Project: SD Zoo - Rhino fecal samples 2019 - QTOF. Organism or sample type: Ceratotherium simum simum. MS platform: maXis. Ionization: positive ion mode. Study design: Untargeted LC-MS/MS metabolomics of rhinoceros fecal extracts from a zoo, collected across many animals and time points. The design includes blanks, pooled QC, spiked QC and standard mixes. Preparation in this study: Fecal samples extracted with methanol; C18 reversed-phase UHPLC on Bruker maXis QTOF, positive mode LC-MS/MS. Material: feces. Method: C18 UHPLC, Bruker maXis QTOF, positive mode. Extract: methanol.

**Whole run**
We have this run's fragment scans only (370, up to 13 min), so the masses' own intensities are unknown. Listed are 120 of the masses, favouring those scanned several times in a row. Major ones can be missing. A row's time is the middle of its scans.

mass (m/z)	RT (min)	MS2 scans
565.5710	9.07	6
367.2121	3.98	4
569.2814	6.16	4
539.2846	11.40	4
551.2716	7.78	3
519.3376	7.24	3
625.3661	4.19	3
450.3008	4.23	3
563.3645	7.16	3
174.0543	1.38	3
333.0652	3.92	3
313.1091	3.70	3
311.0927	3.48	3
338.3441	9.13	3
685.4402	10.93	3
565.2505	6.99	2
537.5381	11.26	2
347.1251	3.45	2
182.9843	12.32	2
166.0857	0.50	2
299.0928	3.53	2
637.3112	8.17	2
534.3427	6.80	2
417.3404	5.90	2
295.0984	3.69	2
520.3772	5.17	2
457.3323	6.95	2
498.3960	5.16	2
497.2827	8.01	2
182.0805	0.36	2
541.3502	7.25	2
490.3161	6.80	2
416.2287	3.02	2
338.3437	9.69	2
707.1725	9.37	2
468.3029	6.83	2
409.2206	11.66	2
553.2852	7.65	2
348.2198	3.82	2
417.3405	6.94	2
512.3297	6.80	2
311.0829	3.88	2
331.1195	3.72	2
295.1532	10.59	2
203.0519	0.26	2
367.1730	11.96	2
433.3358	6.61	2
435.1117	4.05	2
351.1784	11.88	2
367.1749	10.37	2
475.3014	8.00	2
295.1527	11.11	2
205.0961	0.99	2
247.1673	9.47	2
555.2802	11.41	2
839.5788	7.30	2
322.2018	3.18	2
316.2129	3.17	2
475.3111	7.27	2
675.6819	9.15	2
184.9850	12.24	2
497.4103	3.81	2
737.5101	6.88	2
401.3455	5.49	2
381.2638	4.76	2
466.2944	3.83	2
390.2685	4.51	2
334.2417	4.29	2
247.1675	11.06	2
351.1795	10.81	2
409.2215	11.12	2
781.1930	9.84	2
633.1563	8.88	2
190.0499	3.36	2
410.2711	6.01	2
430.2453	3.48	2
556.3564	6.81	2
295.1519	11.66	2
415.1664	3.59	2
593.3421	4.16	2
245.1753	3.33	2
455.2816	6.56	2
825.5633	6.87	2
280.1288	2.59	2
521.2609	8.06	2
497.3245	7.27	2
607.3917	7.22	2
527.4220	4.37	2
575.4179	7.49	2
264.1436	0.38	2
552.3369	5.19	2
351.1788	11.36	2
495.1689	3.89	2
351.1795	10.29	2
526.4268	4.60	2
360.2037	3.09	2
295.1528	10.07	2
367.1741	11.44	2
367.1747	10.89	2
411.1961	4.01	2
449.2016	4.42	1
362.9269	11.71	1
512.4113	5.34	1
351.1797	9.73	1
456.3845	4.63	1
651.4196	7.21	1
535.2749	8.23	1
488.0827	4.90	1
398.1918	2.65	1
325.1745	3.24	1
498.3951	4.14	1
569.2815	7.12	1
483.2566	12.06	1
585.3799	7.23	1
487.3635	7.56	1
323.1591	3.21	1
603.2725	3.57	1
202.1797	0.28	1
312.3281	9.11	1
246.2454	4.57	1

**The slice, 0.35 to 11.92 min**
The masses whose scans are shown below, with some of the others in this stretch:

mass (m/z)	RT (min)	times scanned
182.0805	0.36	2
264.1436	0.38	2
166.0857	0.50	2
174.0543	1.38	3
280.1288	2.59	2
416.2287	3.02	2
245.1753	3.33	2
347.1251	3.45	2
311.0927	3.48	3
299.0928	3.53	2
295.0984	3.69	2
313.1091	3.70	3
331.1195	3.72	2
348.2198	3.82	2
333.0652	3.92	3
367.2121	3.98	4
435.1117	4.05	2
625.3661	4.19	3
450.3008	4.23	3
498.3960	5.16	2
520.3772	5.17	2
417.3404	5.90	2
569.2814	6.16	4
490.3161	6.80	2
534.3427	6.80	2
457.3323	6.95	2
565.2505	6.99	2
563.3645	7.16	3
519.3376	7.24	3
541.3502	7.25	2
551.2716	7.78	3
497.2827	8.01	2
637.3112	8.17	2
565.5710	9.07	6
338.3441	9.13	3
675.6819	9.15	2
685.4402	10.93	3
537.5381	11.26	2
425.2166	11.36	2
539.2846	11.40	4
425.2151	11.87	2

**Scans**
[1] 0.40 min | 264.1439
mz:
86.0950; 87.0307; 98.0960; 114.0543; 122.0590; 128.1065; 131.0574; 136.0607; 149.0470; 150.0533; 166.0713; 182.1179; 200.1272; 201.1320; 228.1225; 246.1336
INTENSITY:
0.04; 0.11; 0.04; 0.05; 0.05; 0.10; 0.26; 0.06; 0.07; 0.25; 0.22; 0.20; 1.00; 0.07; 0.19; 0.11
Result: Likely formula C11H21NO6 ([M+H]+, ion C11H22NO6+). Confidence 0.96.
Candidates for C11H21NO6 [M+H]+, with the chance of each: CC(C)CC(NCC(=O)C(O)C(O)CO)C(=O)O 0.12; CC(C)CC(NCC1(O)OCC(O)C1O)C(=O)O (in silico) 0.11; other 0.77
Peak assignments: 86.0950 = C5H12N+ (loss of C6H10O6); 98.0960 = C6H12N+ (loss of C5H10O6); 114.0543 = C5H8NO2+ (loss of C6H14O4); 122.0590 = C7H8NO+; 128.1065 = C7H14NO+ (loss of C4H8O5); 136.0607 = C4H10NO4+ (loss of C7H12O2); 150.0533 = C8H8NO2+; 166.0713 = C5H12NO5+ (loss of C6H10O); 182.1179 = C10H16NO2+; 200.1272 = C10H18NO3+ (loss of CH2O2 + H2O); 228.1225 = C11H18NO4+ (loss of 2 H2O); 246.1336 = C11H20NO5+ (loss of H2O)

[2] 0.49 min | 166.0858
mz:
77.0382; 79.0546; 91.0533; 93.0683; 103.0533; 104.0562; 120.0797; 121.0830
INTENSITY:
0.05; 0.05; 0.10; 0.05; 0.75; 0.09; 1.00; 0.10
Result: C9H11NO2, seen as [M+H]+; assigned to Phenylalanine, NC(Cc1ccccc1)C(=O)O. Confidence 0.94.
Candidates for C9H11NO2 [M+H]+, with the chance of each: Phenylalanine, NC(Cc1ccccc1)C(=O)O 0.94; other 0.06
Peak assignments: 77.0382 = C6H5+ phenyl; 79.0546 = C6H7+ (loss of C3H5NO2); 91.0533 = C7H7+ benzyl/tropylium; 93.0683 = C7H9+ (loss of C2H3NO2); 103.0533 = C8H7+ (loss of CH5NO2); 120.0797 = C8H10N+ phenylalanine immonium

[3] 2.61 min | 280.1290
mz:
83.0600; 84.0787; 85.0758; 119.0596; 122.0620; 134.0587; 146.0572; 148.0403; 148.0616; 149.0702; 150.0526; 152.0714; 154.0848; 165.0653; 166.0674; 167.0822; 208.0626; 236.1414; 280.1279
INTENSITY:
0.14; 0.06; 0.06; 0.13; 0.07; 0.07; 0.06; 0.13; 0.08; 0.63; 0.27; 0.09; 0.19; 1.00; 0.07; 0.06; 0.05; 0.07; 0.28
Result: Ion formula C13H18N3O4+; adduct and structure open. Confidence 0.93.
Candidates for C13H17N3O4 [M+H]+, with the chance of each: Cc1ncc(CO)c(C=NN2CCCC2C(=O)O)c1O (in silico) 0.12; other 0.88
Peak assignments: 83.0600 = C4H7N2+ (loss of C9H11NO4); 84.0787 = C5H10N+ (loss of C8H8N2O4); 85.0758 = C4H9N2+ (loss of C9H9NO4); 119.0596 = C7H7N2+ (loss of C6H11NO4); 134.0587 = C8H8NO+ (loss of C5H10N2O3); 148.0403 = C8H6NO2+ (loss of C5H12N2O2); 148.0616 = C5H10NO4+ (loss of C8H8N2); 149.0702 = C8H9N2O+ (loss of C5H9NO3); 152.0714 = C8H10NO2+ (loss of C5H8N2O2); 154.0848 = C8H12NO2+ (loss of C5H6N2O2); 165.0653 = C8H9N2O2+ (loss of C5H9NO2); 167.0822 = C8H11N2O2+ (loss of C5H7NO2); 236.1414 = C12H18N3O2+ (loss of CO2); 280.1279 = precursor

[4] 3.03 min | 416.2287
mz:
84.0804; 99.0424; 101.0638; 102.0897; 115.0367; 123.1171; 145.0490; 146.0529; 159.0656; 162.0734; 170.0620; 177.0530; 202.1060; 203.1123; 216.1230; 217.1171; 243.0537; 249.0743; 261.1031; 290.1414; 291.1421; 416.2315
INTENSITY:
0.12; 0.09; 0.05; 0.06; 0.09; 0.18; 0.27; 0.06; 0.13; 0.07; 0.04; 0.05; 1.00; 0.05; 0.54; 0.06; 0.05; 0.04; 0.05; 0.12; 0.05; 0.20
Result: Likely formula C20H33NO8 ([M+H]+, ion C20H34NO8+). Confidence 0.91.
Peak assignments: 84.0804 = C5H10N+; 99.0424 = C5H7O2+; 102.0897 = C5H12NO+; 123.1171 = C9H15+; 145.0490 = C6H9O4+; 159.0656 = C7H11O4+; 177.0530 = C10H9O3+; 202.1060 = C9H16NO4+; 216.1230 = C10H18NO4+; 416.2315 = precursor

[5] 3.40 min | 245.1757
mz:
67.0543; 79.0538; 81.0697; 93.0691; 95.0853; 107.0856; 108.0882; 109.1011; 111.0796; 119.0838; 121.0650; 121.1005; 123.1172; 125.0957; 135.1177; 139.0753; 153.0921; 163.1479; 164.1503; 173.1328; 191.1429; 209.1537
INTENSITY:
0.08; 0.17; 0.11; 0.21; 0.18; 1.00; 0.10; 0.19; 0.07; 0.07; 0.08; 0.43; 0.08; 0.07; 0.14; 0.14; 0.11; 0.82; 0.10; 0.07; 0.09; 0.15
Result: Likely formula C13H24O4 ([M+H]+, ion C13H25O4+). Confidence 0.94.
Peak assignments: 67.0543 = C5H7+ (loss of C8H18O4); 79.0538 = C6H7+; 81.0697 = C6H9+ (loss of C7H16O4); 93.0691 = C7H9+; 95.0853 = C7H11+ (loss of C6H14O4); 107.0856 = C8H11+; 109.1011 = C8H13+ (loss of C5H12O4); 111.0796 = C7H11O+ (loss of C6H14O3); 119.0838 = C9H11+; 121.0650 = C8H9O+; 121.1005 = C9H13+; 123.1172 = C9H15+ (loss of C4H10O4); 125.0957 = C8H13O+ (loss of C5H12O3); 135.1177 = C10H15+; 163.1479 = C12H19+; 173.1328 = C13H17+; 191.1429 = C13H19O+ (loss of 3 H2O); 209.1537 = C13H21O2+ (loss of 2 H2O)

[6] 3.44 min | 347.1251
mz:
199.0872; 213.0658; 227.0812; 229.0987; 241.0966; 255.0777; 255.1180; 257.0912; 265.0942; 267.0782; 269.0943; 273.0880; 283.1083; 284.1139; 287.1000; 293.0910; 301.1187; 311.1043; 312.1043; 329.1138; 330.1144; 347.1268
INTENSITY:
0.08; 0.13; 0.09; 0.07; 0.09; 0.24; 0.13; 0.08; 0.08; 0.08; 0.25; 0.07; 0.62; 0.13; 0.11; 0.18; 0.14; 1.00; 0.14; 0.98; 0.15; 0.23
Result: Likely formula C17H18N2O6 ([M+H]+, ion C17H19N2O6+). Confidence 0.93.
Peak assignments: 199.0872 = C12H11N2O+ (loss of C5H8O5); 213.0658 = C12H9N2O2+ (loss of C5H10O4); 227.0812 = C13H11N2O2+ (loss of C4H8O4); 229.0987 = C13H13N2O2+ (loss of C4H6O4); 241.0966 = C14H13N2O2+ (loss of C3H6O4); 255.0777 = C14H11N2O3+ (loss of C3H8O3); 257.0912 = C14H13N2O3+ (loss of C3H6O3); 267.0782 = C15H11N2O3+; 269.0943 = C15H13N2O3+ (loss of C2H6O3); 273.0880 = C14H13N2O4+ (loss of C3H6O2); 283.1083 = C16H15N2O3+ (loss of CH2O2 + H2O); 287.1000 = C15H15N2O4+ (loss of C2H4O2); 293.0910 = C17H13N2O3+ (loss of 3 H2O); 301.1187 = C16H17N2O4+ (loss of CH2O2); 311.1043 = C17H15N2O4+ (loss of 2 H2O); 329.1138 = C17H17N2O5+ (loss of H2O); 347.1268 = precursor

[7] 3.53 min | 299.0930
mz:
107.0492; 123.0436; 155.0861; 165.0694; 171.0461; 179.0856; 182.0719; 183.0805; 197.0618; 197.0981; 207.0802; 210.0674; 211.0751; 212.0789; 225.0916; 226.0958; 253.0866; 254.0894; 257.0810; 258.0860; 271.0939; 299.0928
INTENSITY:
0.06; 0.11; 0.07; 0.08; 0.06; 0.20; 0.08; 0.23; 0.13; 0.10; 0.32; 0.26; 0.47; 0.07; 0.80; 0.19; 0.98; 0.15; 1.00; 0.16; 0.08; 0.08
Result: Ion formula C17H15O5+; adduct and structure open. Confidence 1.00.
Peak assignments: 107.0492 = C7H7O+ (loss of C10H8O4); 123.0436 = C7H7O2+ (loss of C10H8O3); 155.0861 = C12H11+ (loss of C5H4O5); 165.0694 = C13H9+ (loss of C4H6O5); 179.0856 = C14H11+ (loss of C3H4O5); 183.0805 = C13H11O+ (loss of C4H4O4); 207.0802 = C15H11O+ (loss of C2H4O4); 211.0751 = C14H11O2+ (loss of C3H4O3); 225.0916 = C15H13O2+ (loss of C2H2O3); 253.0866 = C16H13O3+ (loss of CH2O2); 257.0810 = C15H13O4+ (loss of C2H2O); 271.0939 = C16H15O4+ (loss of CO); 299.0928 = precursor

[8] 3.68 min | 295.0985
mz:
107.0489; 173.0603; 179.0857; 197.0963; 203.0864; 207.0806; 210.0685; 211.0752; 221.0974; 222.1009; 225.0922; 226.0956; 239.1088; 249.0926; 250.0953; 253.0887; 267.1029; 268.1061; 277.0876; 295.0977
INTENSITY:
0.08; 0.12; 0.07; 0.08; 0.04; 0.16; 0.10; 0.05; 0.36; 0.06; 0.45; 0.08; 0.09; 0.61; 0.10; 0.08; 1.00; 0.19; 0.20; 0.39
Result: Ion formula C18H15O4+; adduct and structure open. Confidence 1.00.
Peak assignments: 107.0489 = C7H7O+ (loss of C11H8O3); 173.0603 = C11H9O2+ (loss of C7H6O2); 179.0857 = C14H11+ (loss of C4H4O4); 197.0963 = C14H13O+ (loss of C4H2O3); 203.0864 = C16H11+ (loss of C2H4O4); 207.0806 = C15H11O+ (loss of C3H4O3); 211.0752 = C14H11O2+ (loss of C4H4O2); 221.0974 = C16H13O+ (loss of C2H2O3); 225.0922 = C15H13O2+ (loss of C3H2O2); 239.1088 = C16H15O2+ (loss of C2O2); 249.0926 = C17H13O2+ (loss of CH2O2); 267.1029 = C17H15O3+ (loss of CO); 277.0876 = C18H13O3+ (loss of H2O); 295.0977 = precursor

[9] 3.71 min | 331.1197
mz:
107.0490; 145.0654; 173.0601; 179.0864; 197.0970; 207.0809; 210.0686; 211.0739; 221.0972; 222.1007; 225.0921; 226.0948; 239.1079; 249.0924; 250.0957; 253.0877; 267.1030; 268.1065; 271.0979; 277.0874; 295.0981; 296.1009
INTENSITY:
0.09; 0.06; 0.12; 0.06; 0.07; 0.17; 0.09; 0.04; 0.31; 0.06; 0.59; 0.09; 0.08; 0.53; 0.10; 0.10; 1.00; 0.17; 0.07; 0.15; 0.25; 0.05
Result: Likely formula C18H18O6 ([M+H]+, ion C18H19O6+). Confidence 1.00.
Peak assignments: 107.0490 = C7H7O+; 145.0654 = C10H9O+ (loss of C8H10O5); 173.0601 = C11H9O2+ (loss of C7H10O4); 179.0864 = C14H11+ (loss of C4H8O6); 197.0970 = C14H13O+ (loss of C4H6O5); 207.0809 = C15H11O+ (loss of C3H8O5); 221.0972 = C16H13O+ (loss of C2H6O5); 225.0921 = C15H13O2+ (loss of C3H6O4); 239.1079 = C16H15O2+ (loss of C2H4O4); 249.0924 = C17H13O2+; 253.0877 = C16H13O3+ (loss of C2H6O3); 267.1030 = C17H15O3+ (loss of CH2O2 + H2O); 271.0979 = C16H15O4+ (loss of C2H4O2); 277.0874 = C18H13O3+ (loss of 3 H2O); 295.0981 = C18H15O4+ (loss of 2 H2O)

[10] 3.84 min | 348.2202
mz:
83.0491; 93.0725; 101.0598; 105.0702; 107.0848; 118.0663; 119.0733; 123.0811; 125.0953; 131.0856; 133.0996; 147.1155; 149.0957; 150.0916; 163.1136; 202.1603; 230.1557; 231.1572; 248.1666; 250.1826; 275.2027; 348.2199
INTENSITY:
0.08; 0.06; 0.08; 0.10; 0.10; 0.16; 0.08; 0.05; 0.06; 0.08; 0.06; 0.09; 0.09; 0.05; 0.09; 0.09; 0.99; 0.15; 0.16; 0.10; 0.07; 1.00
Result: Ion formula C20H30NO4+; adduct and structure open. Confidence 0.99.
Peak assignments: 83.0491 = C5H7O+; 101.0598 = C5H9O2+; 105.0702 = C8H9+; 107.0848 = C8H11+; 118.0663 = C8H8N+; 123.0811 = C8H11O+; 125.0953 = C8H13O+; 131.0856 = C10H11+; 133.0996 = C10H13+; 147.1155 = C11H15+; 149.0957 = C10H13O+ (loss of C10H17NO3); 150.0916 = C9H12NO+ (loss of C11H18O3); 202.1603 = C14H20N+ (loss of C6H10O4); 230.1557 = C15H20NO+ (loss of C5H10O3); 248.1666 = C15H22NO2+ (loss of C5H8O2); 275.2027 = C18H27O2+ (loss of C2H3NO2); 348.2199 = precursor

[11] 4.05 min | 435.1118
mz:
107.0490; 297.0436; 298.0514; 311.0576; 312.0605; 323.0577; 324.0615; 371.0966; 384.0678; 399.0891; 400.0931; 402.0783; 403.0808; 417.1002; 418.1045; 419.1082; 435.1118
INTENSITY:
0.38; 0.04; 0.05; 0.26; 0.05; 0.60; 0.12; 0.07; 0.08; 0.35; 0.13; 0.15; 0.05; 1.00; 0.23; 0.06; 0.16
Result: Likely formula C24H18O8 ([M+H]+, ion C24H19O8+). Confidence 0.94.
Peak assignments: 107.0490 = C7H7O+; 311.0576 = C17H11O6+ (loss of C7H8O2); 323.0577 = C18H11O6+ (loss of C6H8O2); 399.0891 = C24H15O6+ (loss of 2 H2O); 417.1002 = C24H17O7+ (loss of H2O)

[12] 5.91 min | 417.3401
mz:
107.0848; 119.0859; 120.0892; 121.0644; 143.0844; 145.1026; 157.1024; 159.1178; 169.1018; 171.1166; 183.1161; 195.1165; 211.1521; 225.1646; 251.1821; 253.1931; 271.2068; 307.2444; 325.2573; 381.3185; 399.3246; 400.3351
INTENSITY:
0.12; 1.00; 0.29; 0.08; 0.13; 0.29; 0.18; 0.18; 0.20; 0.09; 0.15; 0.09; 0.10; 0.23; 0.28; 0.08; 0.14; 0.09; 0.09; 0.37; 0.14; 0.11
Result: Ion formula C27H45O3+; adduct and structure open. Confidence 0.93.
Candidates for C27H44O3 [M+H]+, with the chance of each: Calcitriol, C=C1C(=CC=C2CCCC3(C)C2CCC3C(C)CCCC(C)(C)O)CC(O)CC1O 0.26; Secalciferol, C=C1CCC(O)CC1=CC=C1CCCC2(C)C1CCC2C(C)CCC(O)C(C)(C)O 0.14; 23,25-dihydroxycalciol, C=C1CCC(O)CC1=CC=C1CCCC2(C)C1CCC2C(C)CC(O)CC(C)(C)O 0.13; 22,25-dihydroxyvitamin D3, C=C1CCC(O)CC1=CC=C1CCCC2(C)C1CCC2C(C)C(O)CCC(C)(C)O 0.06; other 0.41
Peak assignments: 107.0848 = C8H11+; 119.0859 = C9H11+; 121.0644 = C8H9O+; 143.0844 = C11H11+; 145.1026 = C11H13+; 157.1024 = C12H13+; 159.1178 = C12H15+; 169.1018 = C13H13+; 171.1166 = C13H15+; 183.1161 = C14H15+; 195.1165 = C15H15+; 225.1646 = C17H21+; 271.2068 = C19H27O+ (loss of C8H18O2); 381.3185 = C27H41O+ (loss of 2 H2O); 399.3246 = C27H43O2+ (loss of H2O)

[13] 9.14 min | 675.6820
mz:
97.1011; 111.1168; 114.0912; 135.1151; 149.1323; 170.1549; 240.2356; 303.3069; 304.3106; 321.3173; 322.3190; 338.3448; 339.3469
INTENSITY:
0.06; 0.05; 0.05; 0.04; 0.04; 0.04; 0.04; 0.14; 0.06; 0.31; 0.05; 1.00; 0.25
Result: Ion formula C44H87N2O2+; adduct and structure open. Confidence 0.97.
Peak assignments: 97.1011 = C7H13+; 111.1168 = C8H15+; 114.0912 = C6H12NO+; 135.1151 = C10H15+; 149.1323 = C11H17+; 170.1549 = C10H20NO+; 303.3069 = C22H39+; 321.3173 = C22H41O+; 338.3448 = C22H44NO+

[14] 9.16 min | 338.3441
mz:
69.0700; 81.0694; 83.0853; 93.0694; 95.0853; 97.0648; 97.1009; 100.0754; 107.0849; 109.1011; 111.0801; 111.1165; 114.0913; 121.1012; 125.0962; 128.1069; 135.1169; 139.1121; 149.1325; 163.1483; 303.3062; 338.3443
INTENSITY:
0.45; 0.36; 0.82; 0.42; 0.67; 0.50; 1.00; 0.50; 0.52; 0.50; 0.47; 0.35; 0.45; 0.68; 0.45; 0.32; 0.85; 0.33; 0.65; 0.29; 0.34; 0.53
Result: Tentatively the lipid FA 22:1 amide (C22H43NO, [M+H]+). Confidence 0.51.
Peak assignments: 69.0700 = C5H9+; 81.0694 = C6H9+; 83.0853 = C6H11+; 93.0694 = C7H9+; 95.0853 = C7H11+; 97.0648 = C6H9O+; 97.1009 = C7H13+; 100.0754 = C5H10NO+; 107.0849 = C8H11+; 109.1011 = C8H13+; 111.0801 = C7H11O+; 111.1165 = C8H15+; 114.0913 = C6H12NO+; 121.1012 = C9H13+; 125.0962 = C8H13O+; 128.1069 = C7H14NO+; 135.1169 = C10H15+; 139.1121 = C9H15O+ (loss of C13H29N); 149.1325 = C11H17+; 163.1483 = C12H19+; 303.3062 = C22H39+ (loss of H2O + NH3); 338.3443 = precursor

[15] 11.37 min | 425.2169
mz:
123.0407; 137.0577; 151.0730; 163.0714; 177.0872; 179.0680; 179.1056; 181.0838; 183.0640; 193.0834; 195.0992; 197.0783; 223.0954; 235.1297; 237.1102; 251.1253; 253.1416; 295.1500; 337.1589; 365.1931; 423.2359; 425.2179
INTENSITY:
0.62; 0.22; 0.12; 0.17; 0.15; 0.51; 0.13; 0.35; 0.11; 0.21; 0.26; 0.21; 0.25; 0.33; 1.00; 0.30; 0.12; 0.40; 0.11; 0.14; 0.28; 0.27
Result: Likely formula C20H34O8 ([M+Na]+, ion C20H34NaO8+). Confidence 0.90.
Peak assignments: 123.0407 = C5H8NaO2+; 151.0730 = C7H12NaO2+; 163.0714 = C8H12NaO2+; 177.0872 = C9H14NaO2+; 337.1589 = C16H26NaO6+ (loss of C4H8O2); 365.1931 = C18H30NaO6+ (loss of C2H4O2); 425.2179 = precursor

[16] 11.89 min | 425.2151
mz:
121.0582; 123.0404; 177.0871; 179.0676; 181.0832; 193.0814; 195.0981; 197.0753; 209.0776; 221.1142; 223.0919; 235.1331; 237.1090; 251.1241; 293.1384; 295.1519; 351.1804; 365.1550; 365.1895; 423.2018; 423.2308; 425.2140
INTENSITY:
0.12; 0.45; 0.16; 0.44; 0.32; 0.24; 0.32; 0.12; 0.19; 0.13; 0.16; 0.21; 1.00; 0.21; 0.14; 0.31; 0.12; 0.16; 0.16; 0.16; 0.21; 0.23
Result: Likely formula C20H34O8 ([M+Na]+, ion C20H34NaO8+). Confidence 0.91.
Peak assignments: 123.0404 = C5H8NaO2+; 177.0871 = C9H14NaO2+; 179.0676 = C8H12NaO3+; 181.0832 = C8H14NaO3+; 193.0814 = C9H14NaO3+; 195.0981 = C9H16NaO3+; 209.0776 = C9H14NaO4+; 223.0919 = C10H16NaO4+; 235.1331 = C14H19O3+; 251.1241 = C12H20NaO4+ (loss of C8H14O4); 293.1384 = C14H22NaO5+ (loss of C6H12O3); 365.1550 = C17H26NaO7+ (loss of C3H8O); 365.1895 = C18H30NaO6+ (loss of C2H4O2); 425.2140 = precursor

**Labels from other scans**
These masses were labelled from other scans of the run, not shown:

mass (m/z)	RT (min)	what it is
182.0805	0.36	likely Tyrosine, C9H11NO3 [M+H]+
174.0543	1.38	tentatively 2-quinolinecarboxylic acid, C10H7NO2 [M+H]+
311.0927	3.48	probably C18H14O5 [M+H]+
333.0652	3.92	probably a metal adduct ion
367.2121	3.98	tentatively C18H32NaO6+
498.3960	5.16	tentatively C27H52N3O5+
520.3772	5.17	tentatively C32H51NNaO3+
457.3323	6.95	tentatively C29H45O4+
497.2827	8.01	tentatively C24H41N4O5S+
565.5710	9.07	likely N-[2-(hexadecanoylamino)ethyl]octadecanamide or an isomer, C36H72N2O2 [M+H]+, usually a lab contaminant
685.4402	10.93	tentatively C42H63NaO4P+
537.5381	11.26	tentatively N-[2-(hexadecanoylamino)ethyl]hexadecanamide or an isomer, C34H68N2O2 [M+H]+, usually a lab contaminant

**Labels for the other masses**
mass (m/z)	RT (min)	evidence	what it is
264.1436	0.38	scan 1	probably C11H21NO6 [M+H]+
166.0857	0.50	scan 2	Phenylalanine, C9H11NO2 [M+H]+
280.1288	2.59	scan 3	C13H18N3O4+
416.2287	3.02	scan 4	probably C20H33NO8 [M+H]+
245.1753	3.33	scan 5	probably C13H24O4 [M+H]+
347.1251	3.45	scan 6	probably C17H18N2O6 [M+H]+
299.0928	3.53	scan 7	C17H15O5+
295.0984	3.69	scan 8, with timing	probably [M+H-2H2O]+ of the molecule that gives 331.1195 (C18H18O6)
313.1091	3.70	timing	probably [M+H-H2O]+ of the molecule that gives 331.1195 (C18H18O6)
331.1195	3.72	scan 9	probably C18H18O6 [M+H]+
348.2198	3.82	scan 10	C20H30NO4+
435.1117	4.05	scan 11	probably C24H18O8 [M+H]+
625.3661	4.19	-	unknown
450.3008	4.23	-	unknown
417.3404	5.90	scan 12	C27H45O3+
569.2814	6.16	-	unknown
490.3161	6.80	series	probably an ethoxylated polymer, one of a series with steps of C2H4O
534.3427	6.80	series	probably an ethoxylated polymer, one of a series with steps of C2H4O
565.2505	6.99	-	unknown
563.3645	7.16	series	probably an ethoxylated polymer, one of a series with steps of C2H4O
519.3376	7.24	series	probably an ethoxylated polymer, one of a series with steps of C2H4O
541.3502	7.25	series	probably an ethoxylated polymer, one of a series with steps of C2H4O
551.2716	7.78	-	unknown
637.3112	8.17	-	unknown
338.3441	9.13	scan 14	tentatively FA 22:1 amide, C22H43NO [M+H]+, usually a lab contaminant
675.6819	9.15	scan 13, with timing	probably [2M+H]+ of the molecule that gives 338.3441 (tentatively FA 22:1 amide), usually a lab contaminant
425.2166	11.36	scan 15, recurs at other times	probably C20H34O8 [M+Na]+ (perhaps background, or a peak's tail)
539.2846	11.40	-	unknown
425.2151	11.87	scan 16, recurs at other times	probably C20H34O8 [M+Na]+ (perhaps background, or a peak's tail)

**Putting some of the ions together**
- At 3.72 min, 3 masses probably come from one molecule, C18H18O6: 331.1195 [M+H]+, 313.1091 [M+H-H2O]+ and 295.0984 [M+H-2H2O]+.
- At 9.13 min, 2 masses probably come from one molecule, tentatively FA 22:1 amide (C22H43NO), usually a lab contaminant: 338.3441 [M+H]+ and 675.6819 [2M+H]+.